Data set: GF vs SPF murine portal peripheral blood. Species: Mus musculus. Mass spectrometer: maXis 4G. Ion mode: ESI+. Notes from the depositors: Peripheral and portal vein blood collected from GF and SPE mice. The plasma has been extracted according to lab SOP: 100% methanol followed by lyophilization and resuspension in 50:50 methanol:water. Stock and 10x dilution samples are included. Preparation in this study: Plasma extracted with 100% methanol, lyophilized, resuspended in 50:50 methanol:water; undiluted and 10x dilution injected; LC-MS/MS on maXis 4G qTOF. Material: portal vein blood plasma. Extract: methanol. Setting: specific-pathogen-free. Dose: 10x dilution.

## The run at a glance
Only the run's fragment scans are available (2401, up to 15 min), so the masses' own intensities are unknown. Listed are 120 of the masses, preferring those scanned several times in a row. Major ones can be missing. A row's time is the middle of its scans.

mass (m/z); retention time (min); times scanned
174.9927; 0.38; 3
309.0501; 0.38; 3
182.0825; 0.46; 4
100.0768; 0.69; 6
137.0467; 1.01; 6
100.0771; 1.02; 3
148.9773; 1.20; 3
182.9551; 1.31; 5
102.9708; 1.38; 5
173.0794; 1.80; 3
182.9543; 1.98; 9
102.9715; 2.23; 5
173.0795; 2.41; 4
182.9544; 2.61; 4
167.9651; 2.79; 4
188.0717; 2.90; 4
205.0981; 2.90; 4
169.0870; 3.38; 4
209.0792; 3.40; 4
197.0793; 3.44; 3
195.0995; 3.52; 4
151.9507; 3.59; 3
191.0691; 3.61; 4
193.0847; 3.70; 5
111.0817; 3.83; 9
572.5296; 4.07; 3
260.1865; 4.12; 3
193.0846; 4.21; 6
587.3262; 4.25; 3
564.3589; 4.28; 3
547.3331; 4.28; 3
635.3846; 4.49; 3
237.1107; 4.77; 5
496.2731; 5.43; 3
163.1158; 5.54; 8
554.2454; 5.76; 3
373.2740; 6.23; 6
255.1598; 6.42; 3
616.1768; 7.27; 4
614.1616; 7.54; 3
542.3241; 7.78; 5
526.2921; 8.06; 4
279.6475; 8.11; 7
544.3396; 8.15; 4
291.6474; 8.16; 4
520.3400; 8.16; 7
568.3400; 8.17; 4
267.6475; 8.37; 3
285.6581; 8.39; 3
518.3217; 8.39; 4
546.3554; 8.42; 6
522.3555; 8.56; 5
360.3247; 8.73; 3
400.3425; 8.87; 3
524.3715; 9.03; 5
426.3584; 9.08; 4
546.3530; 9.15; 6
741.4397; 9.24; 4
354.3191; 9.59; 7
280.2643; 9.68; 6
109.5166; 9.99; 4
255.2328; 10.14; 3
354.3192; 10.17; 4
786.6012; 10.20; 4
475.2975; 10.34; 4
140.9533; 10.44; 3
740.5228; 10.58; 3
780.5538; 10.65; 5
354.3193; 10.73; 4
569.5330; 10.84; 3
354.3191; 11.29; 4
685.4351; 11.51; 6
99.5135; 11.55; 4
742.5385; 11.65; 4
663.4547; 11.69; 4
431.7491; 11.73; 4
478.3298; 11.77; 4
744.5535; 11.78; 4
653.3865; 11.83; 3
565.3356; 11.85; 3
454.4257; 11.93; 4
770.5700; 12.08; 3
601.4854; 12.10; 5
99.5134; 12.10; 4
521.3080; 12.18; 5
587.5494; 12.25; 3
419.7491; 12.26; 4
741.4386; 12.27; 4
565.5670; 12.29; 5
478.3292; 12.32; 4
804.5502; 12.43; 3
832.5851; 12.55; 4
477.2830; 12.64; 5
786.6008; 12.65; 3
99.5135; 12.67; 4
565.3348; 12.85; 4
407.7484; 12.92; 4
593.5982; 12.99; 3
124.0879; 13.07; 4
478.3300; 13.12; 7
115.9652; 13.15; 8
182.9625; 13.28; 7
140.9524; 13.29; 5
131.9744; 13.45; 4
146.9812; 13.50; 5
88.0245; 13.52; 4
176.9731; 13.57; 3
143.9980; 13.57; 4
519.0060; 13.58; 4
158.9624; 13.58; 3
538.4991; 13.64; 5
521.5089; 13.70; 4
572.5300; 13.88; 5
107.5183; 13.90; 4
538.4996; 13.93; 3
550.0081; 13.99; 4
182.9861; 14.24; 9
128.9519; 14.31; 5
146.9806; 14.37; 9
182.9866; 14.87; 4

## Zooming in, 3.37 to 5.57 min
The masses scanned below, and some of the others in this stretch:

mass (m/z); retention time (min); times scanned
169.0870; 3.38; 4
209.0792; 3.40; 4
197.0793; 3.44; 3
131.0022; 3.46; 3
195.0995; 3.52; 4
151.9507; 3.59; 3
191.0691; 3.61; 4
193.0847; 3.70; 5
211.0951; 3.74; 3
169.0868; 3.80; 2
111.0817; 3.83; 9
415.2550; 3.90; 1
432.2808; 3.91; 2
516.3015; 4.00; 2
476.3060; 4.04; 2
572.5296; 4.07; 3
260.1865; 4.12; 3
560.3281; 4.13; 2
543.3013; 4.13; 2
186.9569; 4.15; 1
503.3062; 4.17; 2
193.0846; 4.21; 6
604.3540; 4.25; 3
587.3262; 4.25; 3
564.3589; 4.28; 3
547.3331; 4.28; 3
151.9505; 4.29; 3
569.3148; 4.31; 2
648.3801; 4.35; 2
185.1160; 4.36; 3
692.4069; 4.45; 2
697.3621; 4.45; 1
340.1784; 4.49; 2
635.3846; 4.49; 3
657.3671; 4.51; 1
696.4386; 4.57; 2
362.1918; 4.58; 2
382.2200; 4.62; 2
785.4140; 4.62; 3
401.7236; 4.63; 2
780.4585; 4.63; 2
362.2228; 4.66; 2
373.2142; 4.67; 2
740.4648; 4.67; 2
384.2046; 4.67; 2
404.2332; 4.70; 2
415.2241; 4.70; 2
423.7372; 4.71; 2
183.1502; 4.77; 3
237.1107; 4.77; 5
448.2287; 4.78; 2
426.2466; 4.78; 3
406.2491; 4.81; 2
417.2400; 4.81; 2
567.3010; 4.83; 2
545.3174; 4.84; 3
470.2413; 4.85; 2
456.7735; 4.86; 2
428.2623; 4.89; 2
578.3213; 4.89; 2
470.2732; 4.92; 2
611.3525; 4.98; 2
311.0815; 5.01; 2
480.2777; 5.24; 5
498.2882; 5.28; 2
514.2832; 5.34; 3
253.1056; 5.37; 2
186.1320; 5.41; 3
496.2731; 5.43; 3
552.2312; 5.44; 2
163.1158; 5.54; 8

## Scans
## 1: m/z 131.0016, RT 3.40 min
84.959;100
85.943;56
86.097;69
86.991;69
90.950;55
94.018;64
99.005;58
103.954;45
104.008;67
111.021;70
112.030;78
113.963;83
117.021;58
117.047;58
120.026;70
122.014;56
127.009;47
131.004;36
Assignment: Neutral losses: C2H7N to 85.943.

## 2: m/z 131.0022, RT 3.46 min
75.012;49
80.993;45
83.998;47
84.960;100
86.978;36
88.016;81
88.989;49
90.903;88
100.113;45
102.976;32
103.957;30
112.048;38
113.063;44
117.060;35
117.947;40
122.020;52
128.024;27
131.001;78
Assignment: Neutral losses: C2H6O to 84.960.

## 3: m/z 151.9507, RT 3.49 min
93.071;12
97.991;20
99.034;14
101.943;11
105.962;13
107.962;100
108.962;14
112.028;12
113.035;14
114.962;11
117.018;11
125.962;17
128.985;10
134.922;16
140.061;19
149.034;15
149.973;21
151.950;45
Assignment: Neutral losses: CO2 to 107.962.

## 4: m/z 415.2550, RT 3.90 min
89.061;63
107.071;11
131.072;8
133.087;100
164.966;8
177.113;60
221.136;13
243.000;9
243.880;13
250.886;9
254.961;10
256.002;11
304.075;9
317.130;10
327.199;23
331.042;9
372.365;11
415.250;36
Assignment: Fragment formulas: 177.113 C8H17O4+, 133.087 C6H13O3+. Likely Nonaethylene glycol, OCCOCCOCCOCCOCCOCCOCCOCCOCCO (C18H38O10, [M+H]+).
Candidates for C18H38O10 [M+H]+, with the chance of each:
0.82 Nonaethylene glycol, OCCOCCOCCOCCOCCOCCOCCOCCOCCO
0.05 OCCOCCOCCOCC(COCCO)COCCOCCOCCO
0.13 none of these

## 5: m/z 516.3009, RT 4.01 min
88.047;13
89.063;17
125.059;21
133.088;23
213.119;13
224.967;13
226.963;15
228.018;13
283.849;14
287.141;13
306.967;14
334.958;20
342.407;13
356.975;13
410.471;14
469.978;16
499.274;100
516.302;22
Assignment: Ion formula probably C22H46NO12+. This scan alone may not settle the call. Much of the strong signal is not assigned to this ion.

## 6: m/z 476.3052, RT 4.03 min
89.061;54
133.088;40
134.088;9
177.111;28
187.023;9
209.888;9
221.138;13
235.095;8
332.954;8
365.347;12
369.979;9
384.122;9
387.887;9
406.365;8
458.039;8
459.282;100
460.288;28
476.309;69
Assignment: Fragment formulas: 459.282 C20H43O11+, 221.138 C10H21O5+, 133.088 C6H13O3+, 89.061 C4H9O2+. Likely decaethylene glycol, OCCOCCOCCOCCOCCOCCOCCOCCOCCOCCO (C20H42O11, [M+NH4]+).
Candidates for C20H42O11 [M+NH4]+, with the chance of each:
0.83 decaethylene glycol, OCCOCCOCCOCCOCCOCCOCCOCCOCCOCCO
0.17 none of these

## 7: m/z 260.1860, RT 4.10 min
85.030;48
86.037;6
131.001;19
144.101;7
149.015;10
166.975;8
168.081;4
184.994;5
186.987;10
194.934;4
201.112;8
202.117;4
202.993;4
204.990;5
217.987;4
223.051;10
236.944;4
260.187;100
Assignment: Ion formula probably C13H26NO4+.

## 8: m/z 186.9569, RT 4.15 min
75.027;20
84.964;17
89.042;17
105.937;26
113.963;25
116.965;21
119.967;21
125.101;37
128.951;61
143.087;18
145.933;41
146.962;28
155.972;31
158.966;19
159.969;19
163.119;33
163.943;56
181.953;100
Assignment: Likely inorganic or metal-containing ion.

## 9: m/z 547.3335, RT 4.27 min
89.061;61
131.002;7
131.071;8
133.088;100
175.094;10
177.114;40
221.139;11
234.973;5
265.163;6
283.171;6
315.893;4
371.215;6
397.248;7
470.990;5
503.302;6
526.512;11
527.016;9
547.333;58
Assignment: Peaks explained: 177.114 C8H17O4+, 133.088 C6H13O3+, 89.061 C4H9O2+. Likely dodecaethylene glycol, OCCOCCOCCOCCOCCOCCOCCOCCOCCOCCOCCOCCO (C24H50O13, [M+H]+).
Candidates for C24H50O13 [M+H]+, with the chance of each:
0.82 dodecaethylene glycol, OCCOCCOCCOCCOCCOCCOCCOCCOCCOCCOCCOCCO
0.07 OCCOCCOCCOCCOCCOCCCCOCCOCCOCCOCCOCCOO
0.11 none of these

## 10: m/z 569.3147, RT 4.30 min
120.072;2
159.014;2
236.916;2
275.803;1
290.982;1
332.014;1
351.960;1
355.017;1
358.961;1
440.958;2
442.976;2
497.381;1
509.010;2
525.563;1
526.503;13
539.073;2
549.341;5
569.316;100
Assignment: Appears at about the same time as scan 9, and the two masses fit one molecule, C24H50O13, as [M+H]+ there and [M+Na]+ here. That would make the ion C24H50NaO13+.

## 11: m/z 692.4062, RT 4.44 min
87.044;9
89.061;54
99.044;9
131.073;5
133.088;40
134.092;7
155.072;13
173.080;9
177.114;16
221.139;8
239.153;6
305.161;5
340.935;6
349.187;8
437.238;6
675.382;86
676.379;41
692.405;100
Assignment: Neutral losses: NH3 to 675.382.

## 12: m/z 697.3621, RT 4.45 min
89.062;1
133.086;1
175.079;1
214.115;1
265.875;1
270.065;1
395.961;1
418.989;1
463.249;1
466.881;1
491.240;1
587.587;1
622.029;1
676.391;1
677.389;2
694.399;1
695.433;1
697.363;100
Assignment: Ion formula probably C30H58NaO16+. This ion alone may not settle the call.

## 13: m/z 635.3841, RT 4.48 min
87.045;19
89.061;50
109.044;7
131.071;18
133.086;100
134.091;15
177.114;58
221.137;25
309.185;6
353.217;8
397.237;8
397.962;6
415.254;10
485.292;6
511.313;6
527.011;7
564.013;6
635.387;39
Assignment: Likely HO-PEG14-OH, OCCOCCOCCOCCOCCOCCOCCOCCOCCOCCOCCOCCOCCOCCO (C28H58O15, [M+H]+). This scan alone may not settle the call.
Candidates for C28H58O15 [M+H]+, with the chance of each:
0.78 HO-PEG14-OH, OCCOCCOCCOCCOCCOCCOCCOCCOCCOCCOCCOCCOCCOCCO
0.22 none of these

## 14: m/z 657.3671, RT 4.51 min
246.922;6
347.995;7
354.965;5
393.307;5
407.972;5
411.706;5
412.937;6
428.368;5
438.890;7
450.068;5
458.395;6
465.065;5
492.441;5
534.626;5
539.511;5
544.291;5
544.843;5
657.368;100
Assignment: Elutes with scan 13, and together they fit one molecule, C28H58O15, as [M+H]+ there and [M+Na]+ here. That would make the ion C28H58NaO15+.

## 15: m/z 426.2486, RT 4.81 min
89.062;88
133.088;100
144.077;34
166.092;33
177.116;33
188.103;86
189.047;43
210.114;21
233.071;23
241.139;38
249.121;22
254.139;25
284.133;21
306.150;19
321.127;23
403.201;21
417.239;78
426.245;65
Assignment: No annotation.

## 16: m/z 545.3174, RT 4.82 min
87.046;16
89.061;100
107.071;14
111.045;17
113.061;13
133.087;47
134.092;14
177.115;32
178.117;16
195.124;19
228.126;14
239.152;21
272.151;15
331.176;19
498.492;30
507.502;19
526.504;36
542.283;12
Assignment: Ion formula probably C24H49O13+. This scan alone may not settle the call.

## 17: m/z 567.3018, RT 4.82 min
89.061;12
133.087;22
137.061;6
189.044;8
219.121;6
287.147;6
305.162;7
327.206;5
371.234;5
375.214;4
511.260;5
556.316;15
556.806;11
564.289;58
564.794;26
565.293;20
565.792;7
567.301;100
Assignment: Ion formula probably C24H48NaO13+. This ion alone may not settle the call.

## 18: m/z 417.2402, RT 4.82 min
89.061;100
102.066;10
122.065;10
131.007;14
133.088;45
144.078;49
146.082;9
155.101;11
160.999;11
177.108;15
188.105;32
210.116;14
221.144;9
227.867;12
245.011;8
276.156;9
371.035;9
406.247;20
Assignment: No confident match or formula.

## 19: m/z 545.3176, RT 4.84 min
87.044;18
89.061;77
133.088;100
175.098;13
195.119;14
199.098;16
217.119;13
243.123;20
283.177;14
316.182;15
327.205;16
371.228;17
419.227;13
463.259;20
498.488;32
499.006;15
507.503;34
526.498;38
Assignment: Ion formula probably C24H49O13+. This scan alone may not settle the call. Much of the strong signal is not assigned to this ion.

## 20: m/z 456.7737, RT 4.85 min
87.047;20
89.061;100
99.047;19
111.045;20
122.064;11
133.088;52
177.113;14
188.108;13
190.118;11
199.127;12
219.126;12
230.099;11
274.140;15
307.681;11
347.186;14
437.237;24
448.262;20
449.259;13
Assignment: Not annotated.

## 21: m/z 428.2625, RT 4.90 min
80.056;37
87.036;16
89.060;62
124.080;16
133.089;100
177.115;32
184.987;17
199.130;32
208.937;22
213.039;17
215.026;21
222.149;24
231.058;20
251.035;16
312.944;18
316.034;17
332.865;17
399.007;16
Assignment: Ion formula probably C22H38NO7+. This spectrum alone may not be enough to confirm it. Much of the strong signal is not assigned to this ion.

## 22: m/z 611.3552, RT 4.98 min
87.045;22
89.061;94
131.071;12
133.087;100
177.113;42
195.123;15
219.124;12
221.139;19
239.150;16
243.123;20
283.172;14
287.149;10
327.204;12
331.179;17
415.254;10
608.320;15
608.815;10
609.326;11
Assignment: Not annotated.

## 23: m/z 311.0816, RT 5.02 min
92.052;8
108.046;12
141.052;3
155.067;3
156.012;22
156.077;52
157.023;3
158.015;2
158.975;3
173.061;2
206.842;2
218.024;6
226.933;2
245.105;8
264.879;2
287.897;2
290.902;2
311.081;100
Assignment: Fragment formulas: 245.105 C12H13N4O2+, 218.024 C6H8N3O4S+, 156.077 C6H10N3O2+, 156.012 C6H6NO2S+. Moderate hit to Sulfadimethoxine, COc1cc(NS(=O)(=O)c2ccc(N)cc2)nc(OC)n1; C12H14N4O4S as [M+H]+. The formula is firmer than the structure. Could also be Sulfadoxine (COc1ncnc(NS(=O)(=O)c2ccc(N)cc2)c1OC).

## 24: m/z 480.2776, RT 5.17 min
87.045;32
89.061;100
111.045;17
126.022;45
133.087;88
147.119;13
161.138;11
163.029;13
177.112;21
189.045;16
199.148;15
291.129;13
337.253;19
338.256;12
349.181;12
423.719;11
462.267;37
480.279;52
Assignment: Ion formula probably C26H42NO5S+. This ion alone may not settle the call.

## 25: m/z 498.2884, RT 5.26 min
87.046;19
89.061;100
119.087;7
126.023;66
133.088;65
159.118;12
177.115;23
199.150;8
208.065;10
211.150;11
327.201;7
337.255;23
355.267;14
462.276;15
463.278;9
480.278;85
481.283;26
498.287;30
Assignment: The ion is C26H44NO6S+. Likely class: Steroids and steroid derivatives. This scan alone may not settle the call.

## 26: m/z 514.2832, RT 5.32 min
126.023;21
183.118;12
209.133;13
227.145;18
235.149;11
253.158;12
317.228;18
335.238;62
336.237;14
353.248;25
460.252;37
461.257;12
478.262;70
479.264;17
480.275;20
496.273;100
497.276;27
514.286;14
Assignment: Assigned product ions: 496.273 C26H42NO6S+, 460.252 C26H38NO4S+, 353.248 C24H33O2+, 335.238 C24H31O+, 227.145 C16H19O+, 126.023 C2H8NO3S+. Ion C26H44NO7S+, likely [M+H]+ of C26H43NO7S; structure open.
Candidates for C26H43NO7S [M+H]+, with the chance of each:
0.11 CC(CCC(=O)NCCS(=O)(=O)O)C1CCC2C3C(=O)C(O)C4CC(O)CCC4(C)C3CCC12C (in silico)
0.09 7-oxo-taurodeoxycholate, CC(CCC(=O)NCCS(=O)(=O)O)C1CCC2C3C(=O)CC4CC(O)CCC4(C)C3CC(O)C12C
0.80 none of these

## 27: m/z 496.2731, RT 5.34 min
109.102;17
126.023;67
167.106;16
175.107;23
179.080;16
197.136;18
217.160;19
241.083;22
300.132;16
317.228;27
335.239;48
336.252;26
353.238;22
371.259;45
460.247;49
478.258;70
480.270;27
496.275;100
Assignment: Ion formula probably C26H42NO6S+.
Candidates for C26H43NO7S [M+H-H2O]+, with the chance of each:
0.15 7-oxo-taurodeoxycholate, CC(CCC(=O)NCCS(=O)(=O)O)C1CCC2C3C(=O)CC4CC(O)CCC4(C)C3CC(O)C12C
0.85 none of these

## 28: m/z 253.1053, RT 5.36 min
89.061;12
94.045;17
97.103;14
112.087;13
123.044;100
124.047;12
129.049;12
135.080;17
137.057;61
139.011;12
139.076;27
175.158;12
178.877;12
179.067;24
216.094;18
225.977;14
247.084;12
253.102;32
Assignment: Neutral losses: C2H8NO4P to 112.087.

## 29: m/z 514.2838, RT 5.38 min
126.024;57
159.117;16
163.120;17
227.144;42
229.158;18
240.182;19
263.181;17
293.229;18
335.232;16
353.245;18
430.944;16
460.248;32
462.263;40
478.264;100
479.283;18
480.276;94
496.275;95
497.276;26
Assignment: Fragment formulas: 496.275 C26H42NO6S+, 478.264 C26H40NO5S+. The ion is C26H44NO7S+.

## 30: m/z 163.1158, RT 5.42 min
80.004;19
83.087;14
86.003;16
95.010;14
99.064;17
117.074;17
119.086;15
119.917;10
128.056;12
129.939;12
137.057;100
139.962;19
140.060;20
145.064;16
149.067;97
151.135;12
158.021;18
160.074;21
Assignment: Neutral losses: C2H6O to 117.074.

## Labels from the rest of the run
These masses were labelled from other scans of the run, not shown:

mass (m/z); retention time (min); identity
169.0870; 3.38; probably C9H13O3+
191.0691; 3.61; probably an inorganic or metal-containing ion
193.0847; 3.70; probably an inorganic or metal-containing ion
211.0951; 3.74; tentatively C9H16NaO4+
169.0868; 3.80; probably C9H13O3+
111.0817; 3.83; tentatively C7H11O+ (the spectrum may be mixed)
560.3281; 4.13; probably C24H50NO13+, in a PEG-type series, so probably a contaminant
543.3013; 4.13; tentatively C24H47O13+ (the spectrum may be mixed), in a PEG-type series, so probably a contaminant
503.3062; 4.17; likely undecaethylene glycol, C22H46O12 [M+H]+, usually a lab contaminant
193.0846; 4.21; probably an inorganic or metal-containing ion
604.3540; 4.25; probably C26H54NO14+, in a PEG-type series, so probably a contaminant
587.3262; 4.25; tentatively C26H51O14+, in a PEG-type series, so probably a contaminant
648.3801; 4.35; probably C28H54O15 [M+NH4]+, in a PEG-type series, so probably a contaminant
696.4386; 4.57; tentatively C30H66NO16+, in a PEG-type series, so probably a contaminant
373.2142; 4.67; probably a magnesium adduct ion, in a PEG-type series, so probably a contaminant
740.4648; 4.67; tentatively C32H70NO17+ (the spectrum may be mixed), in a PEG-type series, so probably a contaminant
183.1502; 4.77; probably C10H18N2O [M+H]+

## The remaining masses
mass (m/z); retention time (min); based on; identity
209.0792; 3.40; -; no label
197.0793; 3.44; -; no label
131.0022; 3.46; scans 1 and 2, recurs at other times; no label (perhaps background, or a peak's tail)
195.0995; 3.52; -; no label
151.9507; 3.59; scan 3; no label
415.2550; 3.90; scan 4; likely Nonaethylene glycol, C18H38O10 [M+H]+, usually a lab contaminant
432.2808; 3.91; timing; probably [M+NH4]+ of the molecule that gives 415.2550 (likely Nonaethylene glycol), usually a lab contaminant
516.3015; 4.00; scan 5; tentatively C22H46NO12+ (the spectrum may be mixed), in a PEG-type series, so probably a contaminant
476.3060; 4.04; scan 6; likely decaethylene glycol, C20H42O11 [M+NH4]+, usually a lab contaminant
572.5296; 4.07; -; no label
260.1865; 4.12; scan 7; tentatively C13H26NO4+
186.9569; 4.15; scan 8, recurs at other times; probably an inorganic or metal-containing ion (perhaps background, or a peak's tail)
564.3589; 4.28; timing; probably [M+NH4]+ of the molecule that gives 547.3331 (likely dodecaethylene glycol), usually a lab contaminant
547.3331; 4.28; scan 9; likely dodecaethylene glycol, C24H50O13 [M+H]+, usually a lab contaminant
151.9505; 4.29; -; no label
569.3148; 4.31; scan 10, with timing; probably [M+Na]+ of the molecule that gives 547.3331 (likely dodecaethylene glycol), usually a lab contaminant
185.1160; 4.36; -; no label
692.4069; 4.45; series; likely a PEG-type polymer or detergent, in a series with steps of C2H4O
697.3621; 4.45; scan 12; tentatively C30H58NaO16+
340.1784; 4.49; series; likely a PEG-type polymer or detergent, in a series with steps of C2H4O
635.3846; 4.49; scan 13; likely HO-PEG14-OH, C28H58O15 [M+H]+, usually a lab contaminant
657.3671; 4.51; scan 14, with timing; probably [M+Na]+ of the molecule that gives 635.3846 (likely HO-PEG14-OH), usually a lab contaminant
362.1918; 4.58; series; likely a PEG-type polymer or detergent, in a series with steps of C2H4O
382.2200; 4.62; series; likely a PEG-type polymer or detergent, in a series with steps of C2H4O
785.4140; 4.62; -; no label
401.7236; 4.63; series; likely a PEG-type polymer or detergent, in a series with steps of C2H4O
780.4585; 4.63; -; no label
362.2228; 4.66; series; likely a PEG-type polymer or detergent, in a series with steps of C2H4O
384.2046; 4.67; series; likely a PEG-type polymer or detergent, in a series with steps of C2H4O
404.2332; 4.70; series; likely a PEG-type polymer or detergent, in a series with steps of C2H4O
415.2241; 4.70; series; likely a PEG-type polymer or detergent, in a series with steps of C2H4O
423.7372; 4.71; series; likely a PEG-type polymer or detergent, in a series with steps of C2H4O
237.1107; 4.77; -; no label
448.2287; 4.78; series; likely a PEG-type polymer or detergent, in a series with steps of C2H4O
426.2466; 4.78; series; likely a PEG-type polymer or detergent, in a series with steps of C2H4O
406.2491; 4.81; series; likely a PEG-type polymer or detergent, in a series with steps of C2H4O
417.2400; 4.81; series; likely a PEG-type polymer or detergent, in a series with steps of C2H4O
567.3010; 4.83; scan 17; tentatively C24H48NaO13+
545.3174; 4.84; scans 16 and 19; tentatively C24H49O13+
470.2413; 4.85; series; likely a PEG-type polymer or detergent, in a series with steps of C2H4O
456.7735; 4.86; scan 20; no label
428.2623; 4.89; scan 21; tentatively C22H38NO7+ (the spectrum may be mixed), in a PEG-type series, so probably a contaminant
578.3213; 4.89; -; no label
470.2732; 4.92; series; likely a PEG-type polymer or detergent, in a series with steps of C2H4O
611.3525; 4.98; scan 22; no label
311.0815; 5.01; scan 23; tentatively Sulfadimethoxine or an isomer, C12H14N4O4S [M+H]+, often an added standard
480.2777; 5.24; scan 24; tentatively C26H42NO5S+
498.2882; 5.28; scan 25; probably C26H44NO6S+
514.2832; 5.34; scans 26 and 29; probably C26H43NO7S [M+H]+
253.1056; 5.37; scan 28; no label
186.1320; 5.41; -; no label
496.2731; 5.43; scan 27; tentatively C26H42NO6S+
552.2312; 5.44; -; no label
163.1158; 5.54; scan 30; no label

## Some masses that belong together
- At 3.90 min, 2 masses probably come from one molecule, likely Nonaethylene glycol (C18H38O10), usually a lab contaminant: 415.2550 [M+H]+ and 432.2808 [M+NH4]+.
- At 4.28 min, 3 masses probably come from one molecule, likely dodecaethylene glycol (C24H50O13), usually a lab contaminant: 547.3331 [M+H]+, 569.3148 [M+Na]+ and 564.3589 [M+NH4]+.
- At 4.49 min, 2 masses probably come from one molecule, likely HO-PEG14-OH (C28H58O15), usually a lab contaminant: 635.3846 [M+H]+ and 657.3671 [M+Na]+.